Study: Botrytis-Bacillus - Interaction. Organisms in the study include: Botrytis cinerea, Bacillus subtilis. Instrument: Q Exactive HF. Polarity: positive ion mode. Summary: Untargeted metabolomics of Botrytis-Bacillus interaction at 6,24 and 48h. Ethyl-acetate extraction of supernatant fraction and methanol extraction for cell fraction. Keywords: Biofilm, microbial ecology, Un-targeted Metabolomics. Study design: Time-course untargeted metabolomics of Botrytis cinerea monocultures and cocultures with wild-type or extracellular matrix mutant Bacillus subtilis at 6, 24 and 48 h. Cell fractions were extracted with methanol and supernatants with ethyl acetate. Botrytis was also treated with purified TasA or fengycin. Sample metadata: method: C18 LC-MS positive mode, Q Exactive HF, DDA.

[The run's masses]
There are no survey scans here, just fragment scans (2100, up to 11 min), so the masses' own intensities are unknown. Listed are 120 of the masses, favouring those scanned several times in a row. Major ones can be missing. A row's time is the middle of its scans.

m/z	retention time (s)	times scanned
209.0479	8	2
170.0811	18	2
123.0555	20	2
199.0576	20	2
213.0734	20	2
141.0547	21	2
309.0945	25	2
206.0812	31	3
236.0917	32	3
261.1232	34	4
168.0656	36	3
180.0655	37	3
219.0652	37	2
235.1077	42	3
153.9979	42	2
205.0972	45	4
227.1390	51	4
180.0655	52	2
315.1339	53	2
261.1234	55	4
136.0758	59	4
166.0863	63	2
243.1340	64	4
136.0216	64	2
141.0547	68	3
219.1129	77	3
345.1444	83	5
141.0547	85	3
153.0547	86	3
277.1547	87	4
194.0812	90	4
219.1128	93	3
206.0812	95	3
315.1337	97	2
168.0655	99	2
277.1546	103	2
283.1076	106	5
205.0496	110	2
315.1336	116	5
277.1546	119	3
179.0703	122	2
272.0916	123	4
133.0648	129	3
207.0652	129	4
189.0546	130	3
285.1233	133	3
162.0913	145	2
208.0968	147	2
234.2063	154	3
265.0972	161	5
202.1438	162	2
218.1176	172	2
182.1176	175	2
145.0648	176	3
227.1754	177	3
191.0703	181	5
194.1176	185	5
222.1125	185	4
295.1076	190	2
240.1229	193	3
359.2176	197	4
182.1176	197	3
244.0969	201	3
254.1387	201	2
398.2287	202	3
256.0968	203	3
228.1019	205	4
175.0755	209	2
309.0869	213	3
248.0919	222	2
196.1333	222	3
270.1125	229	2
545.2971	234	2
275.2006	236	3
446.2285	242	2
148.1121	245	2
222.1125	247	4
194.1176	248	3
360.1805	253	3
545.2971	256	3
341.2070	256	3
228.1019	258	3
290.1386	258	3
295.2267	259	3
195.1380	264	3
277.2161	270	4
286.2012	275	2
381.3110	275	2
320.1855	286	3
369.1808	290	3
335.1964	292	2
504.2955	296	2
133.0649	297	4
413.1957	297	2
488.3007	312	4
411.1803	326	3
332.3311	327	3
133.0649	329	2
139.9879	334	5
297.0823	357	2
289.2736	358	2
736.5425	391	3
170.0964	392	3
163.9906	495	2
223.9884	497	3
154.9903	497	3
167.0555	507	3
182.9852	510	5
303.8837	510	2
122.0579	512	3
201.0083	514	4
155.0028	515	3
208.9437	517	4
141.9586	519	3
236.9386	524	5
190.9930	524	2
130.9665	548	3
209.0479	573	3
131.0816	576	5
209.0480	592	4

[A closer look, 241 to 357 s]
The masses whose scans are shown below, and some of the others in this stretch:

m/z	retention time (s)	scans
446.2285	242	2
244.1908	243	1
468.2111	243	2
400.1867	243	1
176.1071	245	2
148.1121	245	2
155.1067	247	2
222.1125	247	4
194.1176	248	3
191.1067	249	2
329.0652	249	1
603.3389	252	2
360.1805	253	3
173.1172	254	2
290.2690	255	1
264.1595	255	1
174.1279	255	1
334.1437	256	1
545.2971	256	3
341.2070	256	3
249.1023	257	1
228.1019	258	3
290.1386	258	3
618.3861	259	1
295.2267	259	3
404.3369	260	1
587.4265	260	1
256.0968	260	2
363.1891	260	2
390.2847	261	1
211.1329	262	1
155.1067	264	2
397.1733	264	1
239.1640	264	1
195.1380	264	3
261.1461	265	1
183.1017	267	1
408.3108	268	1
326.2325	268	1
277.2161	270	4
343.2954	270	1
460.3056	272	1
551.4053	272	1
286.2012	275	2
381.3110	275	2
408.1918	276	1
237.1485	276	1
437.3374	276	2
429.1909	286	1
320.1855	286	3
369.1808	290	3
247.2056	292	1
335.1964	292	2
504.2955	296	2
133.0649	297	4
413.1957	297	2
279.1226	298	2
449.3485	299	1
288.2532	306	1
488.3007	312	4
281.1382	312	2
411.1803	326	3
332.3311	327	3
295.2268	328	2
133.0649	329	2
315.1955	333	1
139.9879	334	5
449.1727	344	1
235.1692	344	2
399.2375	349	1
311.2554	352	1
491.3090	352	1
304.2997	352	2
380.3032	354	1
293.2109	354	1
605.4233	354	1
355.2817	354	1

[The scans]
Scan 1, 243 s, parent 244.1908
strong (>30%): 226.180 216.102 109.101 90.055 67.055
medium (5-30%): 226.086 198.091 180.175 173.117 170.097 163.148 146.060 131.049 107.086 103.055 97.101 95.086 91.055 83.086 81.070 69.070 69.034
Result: A weak lead: FA 10:0 amide of alanine, C13H25NO3, [M+H]+. Estimated probability 0.54.
Fragment ions: 67.055 C5H7+; 69.034 C4H5O+; 69.070 C5H9+; 81.070 C6H9+; 83.086 C6H11+; 90.055 C3H8NO2+; 91.055 C7H7+; 95.086 C7H11+; 97.101 C7H13+; 103.055 C8H7+; 107.086 C8H11+; 109.101 C8H13+; 163.148 C12H19+; 173.117 C9H17O3+ loss of C4H9N; 180.175 C12H22N+ loss of CH2O2 + H2O; 226.180 C13H24NO2+ loss of H2O

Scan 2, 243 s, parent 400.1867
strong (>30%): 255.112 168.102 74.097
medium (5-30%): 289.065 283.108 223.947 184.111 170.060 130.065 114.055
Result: Best ion formula, uncertain: C21H26N3O5+. Estimated probability 0.51.
Fragment ions: 74.097 C4H12N+; 114.055 C5H8NO2+; 130.065 C9H8N+; 168.102 C9H14NO2+; 170.060 C11H8NO+; 255.112 C15H15N2O2+; 283.108 C16H15N2O3+

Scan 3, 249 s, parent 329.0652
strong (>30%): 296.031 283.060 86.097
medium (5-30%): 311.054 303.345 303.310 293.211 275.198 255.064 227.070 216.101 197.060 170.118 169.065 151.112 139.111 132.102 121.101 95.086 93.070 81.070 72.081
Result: Mass differences fit CH2O2 to 283.060. By mass alone: 132.102 C6H14NO2+, 121.101 C9H13+, 95.086 C7H11+, 93.070 C7H9+, 86.097 C5H12N+, 81.070 C6H9+. Possible markers: 86.097 (leucine or isoleucine immonium). Tentative formulas, best first: C9H17N2O9S+, score 0.12.

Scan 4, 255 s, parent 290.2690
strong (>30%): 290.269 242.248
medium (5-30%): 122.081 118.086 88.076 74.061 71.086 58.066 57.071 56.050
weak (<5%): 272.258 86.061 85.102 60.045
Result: Ion C16H36NO3+, likely [M+H]+ of C16H35NO3; structure open. Estimated probability 0.90. Class: Organonitrogen compounds.
Chance of each structure for C16H35NO3 [M+H]+: 0.49 N,N-bis(2-hydroxyethyl)dodecan-1-amine oxide, CCCCCCCCCCCC[N+]([O-])(CCO)CCO; 0.51 none of these
Fragment ions: 56.050 C3H6N+; 57.071 C4H9+; 58.066 C3H8N+; 60.045 C2H6NO+; 71.086 C5H11+; 74.061 C3H8NO+; 88.076 C4H10NO+; 118.086 C5H12NO2+; 122.081 C4H12NO3+; 242.248 C15H32NO+ loss of CH4O2; 272.258 C16H34NO2+ loss of H2O; 290.269 precursor

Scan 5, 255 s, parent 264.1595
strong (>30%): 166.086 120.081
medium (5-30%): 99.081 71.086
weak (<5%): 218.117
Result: Ion C15H22NO3+, likely [M+H]+ of C15H21NO3; structure open. Estimated probability 0.96. Class: Carboxylic acids and derivatives.
Chance of each structure for C15H21NO3 [M+H]+: 0.10 Phe-C6:0, CCCCCC(=O)NC(Cc1ccccc1)C(=O)O; 0.07 2-(4-methylpentanoylamino)-3-phenylpropanoic acid, CC(C)CCC(=O)NC(Cc1ccccc1)C(=O)O; 0.83 none of these
Fragment ions: 71.086 C5H11+; 99.081 C6H11O+; 120.081 C8H10N+; 166.086 C9H12NO2+ loss of C6H10O; 218.117 C13H16NO2+ loss of C2H6O

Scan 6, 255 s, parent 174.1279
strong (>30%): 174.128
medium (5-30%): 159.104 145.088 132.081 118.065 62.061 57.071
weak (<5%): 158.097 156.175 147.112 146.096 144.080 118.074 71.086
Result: Likely 2,2,4-Trimethyl-1,2-dihydroquinoline, CC1=CC(C)(C)Nc2ccccc21 (C12H15N, [M+H]+). Estimated probability 0.84. Class: Quinolines and derivatives.
Chance of each structure for C12H15N [M+H]+: 0.84 2,2,4-Trimethyl-1,2-dihydroquinoline, CC1=CC(C)(C)Nc2ccccc21; 0.16 none of these
Fragment ions: 57.071 C4H9+; 71.086 C5H11+; 118.065 C8H8N+ loss of C4H8; 132.081 C9H10N+ loss of C3H6; 144.080 C10H10N+ loss of C2H6; 145.088 C10H11N+•; 146.096 C10H12N+ loss of C2H4; 158.097 C11H12N+ loss of CH4; 159.104 C11H13N+•; 174.128 precursor

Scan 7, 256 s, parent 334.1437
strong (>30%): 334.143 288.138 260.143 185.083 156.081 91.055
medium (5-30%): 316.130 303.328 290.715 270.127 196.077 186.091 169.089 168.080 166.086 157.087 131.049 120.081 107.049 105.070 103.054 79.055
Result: Ion C21H20NO3+, likely [M+H]+ of C21H19NO3; structure open. Estimated probability 0.79.
Fragment ions: 79.055 C6H7+; 91.055 C7H7+; 103.054 C8H7+; 105.070 C8H9+; 107.049 C7H7O+; 120.081 C8H10N+; 131.049 C9H7O+; 156.081 C11H10N+; 166.086 C9H12NO2+; 168.080 C12H10N+; 169.089 C12H11N+•; 185.083 C12H11NO+•; 186.091 C12H12NO+; 196.077 C13H10NO+; 260.143 C19H18N+ loss of C2H2O3; 334.143 precursor

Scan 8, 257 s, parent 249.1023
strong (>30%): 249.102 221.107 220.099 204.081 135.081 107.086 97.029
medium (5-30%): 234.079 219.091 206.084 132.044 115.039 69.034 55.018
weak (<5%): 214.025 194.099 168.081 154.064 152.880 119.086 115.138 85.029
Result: Ion C16H13N2O+, likely [M+H]+ of C16H12N2O; structure open.

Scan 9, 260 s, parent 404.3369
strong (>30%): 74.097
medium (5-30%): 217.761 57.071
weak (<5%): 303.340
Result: Best ion formula, uncertain: C22H46NO5+. Estimated probability 0.76.
Fragment ions: 57.071 C4H9+; 74.097 C4H12N+

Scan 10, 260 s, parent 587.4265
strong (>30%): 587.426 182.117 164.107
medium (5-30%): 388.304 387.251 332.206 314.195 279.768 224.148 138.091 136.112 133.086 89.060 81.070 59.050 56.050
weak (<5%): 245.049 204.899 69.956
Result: By mass alone: 164.107 C10H14NO+, 136.112 C9H14N+, 133.086 C6H13O3+, 89.060 C4H9O2+, 81.070 C6H9+.

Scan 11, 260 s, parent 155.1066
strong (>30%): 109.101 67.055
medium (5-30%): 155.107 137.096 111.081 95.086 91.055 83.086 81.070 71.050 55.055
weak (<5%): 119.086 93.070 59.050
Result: Ion C9H15O2+, likely [M+H]+ of C9H14O2; structure open. Estimated probability 0.85.
Fragment ions: 55.055 C4H7+; 59.050 C3H7O+ loss of C6H8O; 67.055 C5H7+ loss of C4H8O2; 71.050 C4H7O+ loss of C5H8O; 81.070 C6H9+ loss of C3H6O2; 83.086 C6H11+ loss of C3H4O2; 91.055 C7H7+; 95.086 C7H11+ loss of C2H4O2; 109.101 C8H13+ loss of CH2O2; 111.081 C7H11O+ loss of C2H4O; 137.096 C9H13O+ loss of H2O; 155.107 precursor

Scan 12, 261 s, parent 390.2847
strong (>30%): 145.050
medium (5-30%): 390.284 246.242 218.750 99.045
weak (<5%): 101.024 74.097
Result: Best ion formula, uncertain: C20H40NO6+. Another ion of the same compound would help confirm this. Estimated probability 0.52.
Fragment ions: 99.045 C5H7O2+; 101.024 C4H5O3+; 145.050 C6H9O4+; 390.284 precursor

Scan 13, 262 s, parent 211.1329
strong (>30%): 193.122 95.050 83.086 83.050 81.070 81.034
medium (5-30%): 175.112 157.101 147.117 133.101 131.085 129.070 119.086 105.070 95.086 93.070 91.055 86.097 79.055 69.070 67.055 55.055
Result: Mass differences fit H2O to 193.122, 2 H2O to 175.112, 3 H2O to 157.101, CH2O2 + H2O to 147.117. By mass alone: 147.117 C11H15+, 133.101 C10H13+, 119.086 C9H11+, 105.070 C8H9+, 95.086 C7H11+, 95.050 C6H7O+, 93.070 C7H9+, 91.055 C7H7+, 86.097 C5H12N+, 83.086 C6H11+, 83.050 C5H7O+, 81.070 C6H9+, 81.034 C5H5O+, 79.055 C6H7+. Possible markers: 91.055 (benzyl or tropylium), 86.097 (leucine or isoleucine immonium).

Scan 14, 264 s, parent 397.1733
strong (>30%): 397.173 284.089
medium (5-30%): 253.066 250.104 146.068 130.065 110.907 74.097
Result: Best ion formula, uncertain: C20H26N2NaO5+. A better scan would help confirm this. Estimated probability 0.70.
Fragment ions: 74.097 C4H12N+; 130.065 C9H8N+; 284.089 C14H15NNaO4+; 397.173 precursor

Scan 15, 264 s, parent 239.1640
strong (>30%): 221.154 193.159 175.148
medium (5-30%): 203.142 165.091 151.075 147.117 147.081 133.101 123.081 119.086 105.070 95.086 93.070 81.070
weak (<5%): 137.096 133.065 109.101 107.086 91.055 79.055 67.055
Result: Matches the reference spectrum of 3,4-Dimethyl-5-pentyl-2-furanpropanoic acid. Formula C14H22O3, ion [M+H]+, structure CCCCCc1oc(CCC(=O)O)c(C)c1C. Class: Lipids and lipid-like molecules > Fatty Acyls.
Fragment ions: 67.055 C5H7+; 79.055 C6H7+; 81.070 C6H9+; 91.055 C7H7+; 93.070 C7H9+; 95.086 C7H11+; 105.070 C8H9+; 107.086 C8H11+; 109.101 C8H13+; 119.086 C9H11+; 123.081 C8H11O+; 133.101 C10H13+; 137.096 C9H13O+; 147.117 C11H15+ loss of C3H8O3; 151.075 C9H11O2+ loss of C5H12O; 165.091 C10H13O2+ loss of C4H10O; 175.148 C13H19+ loss of CH2O2 + H2O; 193.159 C13H21O+ loss of CH2O2; 203.142 C14H19O+ loss of 2 H2O; 221.154 C14H21O2+ loss of H2O

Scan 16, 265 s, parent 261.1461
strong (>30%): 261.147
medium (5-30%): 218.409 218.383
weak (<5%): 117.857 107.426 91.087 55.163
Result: Appears at about the same time as scan 15, and together they fit one molecule, C14H22O3, as [M+H]+ there and [M+Na]+ here. So this ion is probably C14H22NaO3+.

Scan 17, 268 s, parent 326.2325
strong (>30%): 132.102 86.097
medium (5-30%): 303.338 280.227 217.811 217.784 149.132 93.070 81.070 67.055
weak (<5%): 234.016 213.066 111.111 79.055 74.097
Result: Ion C18H32NO4+, likely [M+H]+ of C18H31NO4; structure open. Estimated probability 0.85.
Fragment ions: 67.055 C5H7+; 81.070 C6H9+; 86.097 C5H12N+; 93.070 C7H9+; 132.102 C6H14NO2+; 280.227 C17H30NO2+ loss of CH2O2

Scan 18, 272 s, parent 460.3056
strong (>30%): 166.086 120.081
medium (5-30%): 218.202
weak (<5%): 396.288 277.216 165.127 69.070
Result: Ion C27H42NO5+, likely [M+H]+ of C27H41NO5; structure open. Estimated probability 0.89. Class: Carboxylic acids and derivatives.
Fragment ions: 120.081 C8H10N+; 166.086 C9H12NO2+

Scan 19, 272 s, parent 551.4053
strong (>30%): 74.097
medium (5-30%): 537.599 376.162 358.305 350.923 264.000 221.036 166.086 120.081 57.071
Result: By mass alone: 120.081 C8H10N+, 74.097 C4H12N+. Possible markers: 120.081 (phenylalanine immonium).

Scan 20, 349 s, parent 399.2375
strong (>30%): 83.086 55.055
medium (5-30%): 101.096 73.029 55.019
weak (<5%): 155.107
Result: Ion C21H35O7+, likely [M+H]+ of C21H34O7; structure open. Estimated probability 0.76.
Fragment ions: 55.019 C3H3O+; 55.055 C4H7+; 73.029 C3H5O2+; 83.086 C6H11+; 101.096 C6H13O+

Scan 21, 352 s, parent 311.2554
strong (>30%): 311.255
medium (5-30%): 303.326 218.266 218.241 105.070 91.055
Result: Ion formula C17H36NaO3+; adduct and structure open. Another ion of the same compound would help confirm this.

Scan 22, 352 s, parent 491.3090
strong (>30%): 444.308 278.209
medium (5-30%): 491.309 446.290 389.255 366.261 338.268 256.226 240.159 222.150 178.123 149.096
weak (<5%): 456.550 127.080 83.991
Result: Best ion formula, uncertain: C25H44N2NaO6+.

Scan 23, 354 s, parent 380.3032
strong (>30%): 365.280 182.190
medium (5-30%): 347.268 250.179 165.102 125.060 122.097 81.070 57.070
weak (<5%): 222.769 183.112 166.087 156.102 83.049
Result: By mass alone: 165.102 C9H13N2O+, 125.060 C7H9O2+, 122.097 C8H12N+, 81.070 C6H9+, 57.070 C4H9+.

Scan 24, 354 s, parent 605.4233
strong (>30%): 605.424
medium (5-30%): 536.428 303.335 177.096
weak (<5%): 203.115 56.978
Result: Ion formula C30H62NaO10+; adduct and structure open. Another ion of the same compound would help confirm this.

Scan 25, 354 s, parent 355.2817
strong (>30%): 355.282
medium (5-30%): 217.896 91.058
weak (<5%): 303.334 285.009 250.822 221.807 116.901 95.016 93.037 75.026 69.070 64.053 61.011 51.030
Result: Ion formula C19H40NaO4+; adduct and structure open. Another ion of the same compound would help confirm this.

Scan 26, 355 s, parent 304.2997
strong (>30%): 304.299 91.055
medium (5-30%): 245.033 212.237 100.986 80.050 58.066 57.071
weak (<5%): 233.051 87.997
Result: [M]+ of C21H38N; a weak lead is Benzododecinium, CCCCCCCCCCCC[N+](C)(C)Cc1ccccc1 or something close to it. Estimated probability 0.68.
Fragment ions: 57.071 C4H9+; 58.066 C3H8N+; 80.050 C5H6N+; 91.055 C7H7+; 212.237 C14H30N+ loss of C7H8; 304.299 precursor

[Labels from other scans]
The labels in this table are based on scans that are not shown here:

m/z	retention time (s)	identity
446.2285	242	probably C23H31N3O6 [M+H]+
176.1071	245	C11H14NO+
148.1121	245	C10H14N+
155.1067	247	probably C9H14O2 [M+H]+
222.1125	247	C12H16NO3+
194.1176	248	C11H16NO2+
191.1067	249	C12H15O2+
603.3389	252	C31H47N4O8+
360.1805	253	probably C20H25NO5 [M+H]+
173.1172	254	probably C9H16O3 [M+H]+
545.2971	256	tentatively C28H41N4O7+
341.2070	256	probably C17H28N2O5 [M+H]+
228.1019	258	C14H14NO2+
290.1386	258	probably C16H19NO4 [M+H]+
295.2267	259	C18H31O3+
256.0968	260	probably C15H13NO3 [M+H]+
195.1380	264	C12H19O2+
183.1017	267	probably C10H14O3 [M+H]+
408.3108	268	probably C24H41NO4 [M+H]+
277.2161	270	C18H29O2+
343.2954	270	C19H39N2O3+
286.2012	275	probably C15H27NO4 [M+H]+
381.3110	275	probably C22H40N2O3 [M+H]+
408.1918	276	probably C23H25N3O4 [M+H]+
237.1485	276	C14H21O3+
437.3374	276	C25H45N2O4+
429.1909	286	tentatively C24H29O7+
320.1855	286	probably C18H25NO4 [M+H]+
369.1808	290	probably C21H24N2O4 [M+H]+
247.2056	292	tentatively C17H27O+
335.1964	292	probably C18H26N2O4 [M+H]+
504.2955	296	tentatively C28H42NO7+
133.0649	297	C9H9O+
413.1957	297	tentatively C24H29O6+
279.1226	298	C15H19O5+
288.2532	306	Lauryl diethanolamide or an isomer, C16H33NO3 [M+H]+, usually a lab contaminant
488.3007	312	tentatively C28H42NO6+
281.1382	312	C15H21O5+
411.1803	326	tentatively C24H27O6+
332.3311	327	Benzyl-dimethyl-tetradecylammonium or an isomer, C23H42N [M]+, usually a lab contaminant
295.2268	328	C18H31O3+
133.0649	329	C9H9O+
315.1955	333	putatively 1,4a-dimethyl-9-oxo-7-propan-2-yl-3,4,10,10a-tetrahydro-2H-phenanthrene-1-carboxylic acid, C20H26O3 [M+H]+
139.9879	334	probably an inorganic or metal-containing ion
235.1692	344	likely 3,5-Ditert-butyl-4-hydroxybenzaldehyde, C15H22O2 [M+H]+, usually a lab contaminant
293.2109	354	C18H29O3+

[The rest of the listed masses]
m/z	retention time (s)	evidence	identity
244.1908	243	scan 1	tentatively FA 10:0 amide of alanine, C13H25NO3 [M+H]+
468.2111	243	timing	probably [M+Na]+ of the molecule that gives 446.2285 (C23H31N3O6)
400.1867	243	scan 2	tentatively C21H26N3O5+
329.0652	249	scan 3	unassigned
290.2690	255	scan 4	probably C16H35NO3 [M+H]+
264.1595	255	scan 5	probably C15H21NO3 [M+H]+
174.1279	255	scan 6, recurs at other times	likely 2,2,4-Trimethyl-1,2-dihydroquinoline, C12H15N [M+H]+, usually a lab contaminant (perhaps background, or a peak's tail)
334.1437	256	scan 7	probably C21H19NO3 [M+H]+
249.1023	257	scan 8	probably C16H12N2O [M+H]+
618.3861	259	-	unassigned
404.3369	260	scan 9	tentatively C22H46NO5+
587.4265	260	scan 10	unassigned
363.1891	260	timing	probably [M+Na]+ of the molecule that gives 341.2070 (C17H28N2O5)
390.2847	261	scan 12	tentatively C20H40NO6+
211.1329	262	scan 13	unassigned
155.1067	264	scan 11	probably C9H14O2 [M+H]+
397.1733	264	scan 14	tentatively C20H26N2NaO5+
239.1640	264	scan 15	putatively 3,4-Dimethyl-5-pentyl-2-furanpropanoic acid, C14H22O3 [M+H]+
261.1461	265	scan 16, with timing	probably [M+Na]+ of the molecule that gives 239.1640 (putatively 3,4-Dimethyl-5-pentyl-2-furanpropanoic acid)
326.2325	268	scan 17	probably C18H31NO4 [M+H]+
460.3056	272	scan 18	probably C27H41NO5 [M+H]+
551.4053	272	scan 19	unassigned
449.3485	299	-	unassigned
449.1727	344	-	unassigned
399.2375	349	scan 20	probably C21H34O7 [M+H]+
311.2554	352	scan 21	probably C17H36NaO3+
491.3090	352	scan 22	tentatively C25H44N2NaO6+
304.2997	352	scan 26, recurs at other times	tentatively Benzododecinium or an isomer, C21H38N [M]+, usually a lab contaminant (perhaps background, or a peak's tail)
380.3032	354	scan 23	unassigned
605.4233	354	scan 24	probably C30H62NaO10+
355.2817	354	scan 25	probably C19H40NaO4+

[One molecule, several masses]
- At 242 s, 2 masses probably come from one molecule, C23H31N3O6: 446.2285 [M+H]+ and 468.2111 [M+Na]+.
- At 256 s, 2 masses probably come from one molecule, C17H28N2O5: 341.2070 [M+H]+ and 363.1891 [M+Na]+.
- At 264 s, 2 masses probably come from one molecule, putatively 3,4-Dimethyl-5-pentyl-2-furanpropanoic acid (C14H22O3): 239.1640 [M+H]+ and 261.1461 [M+Na]+.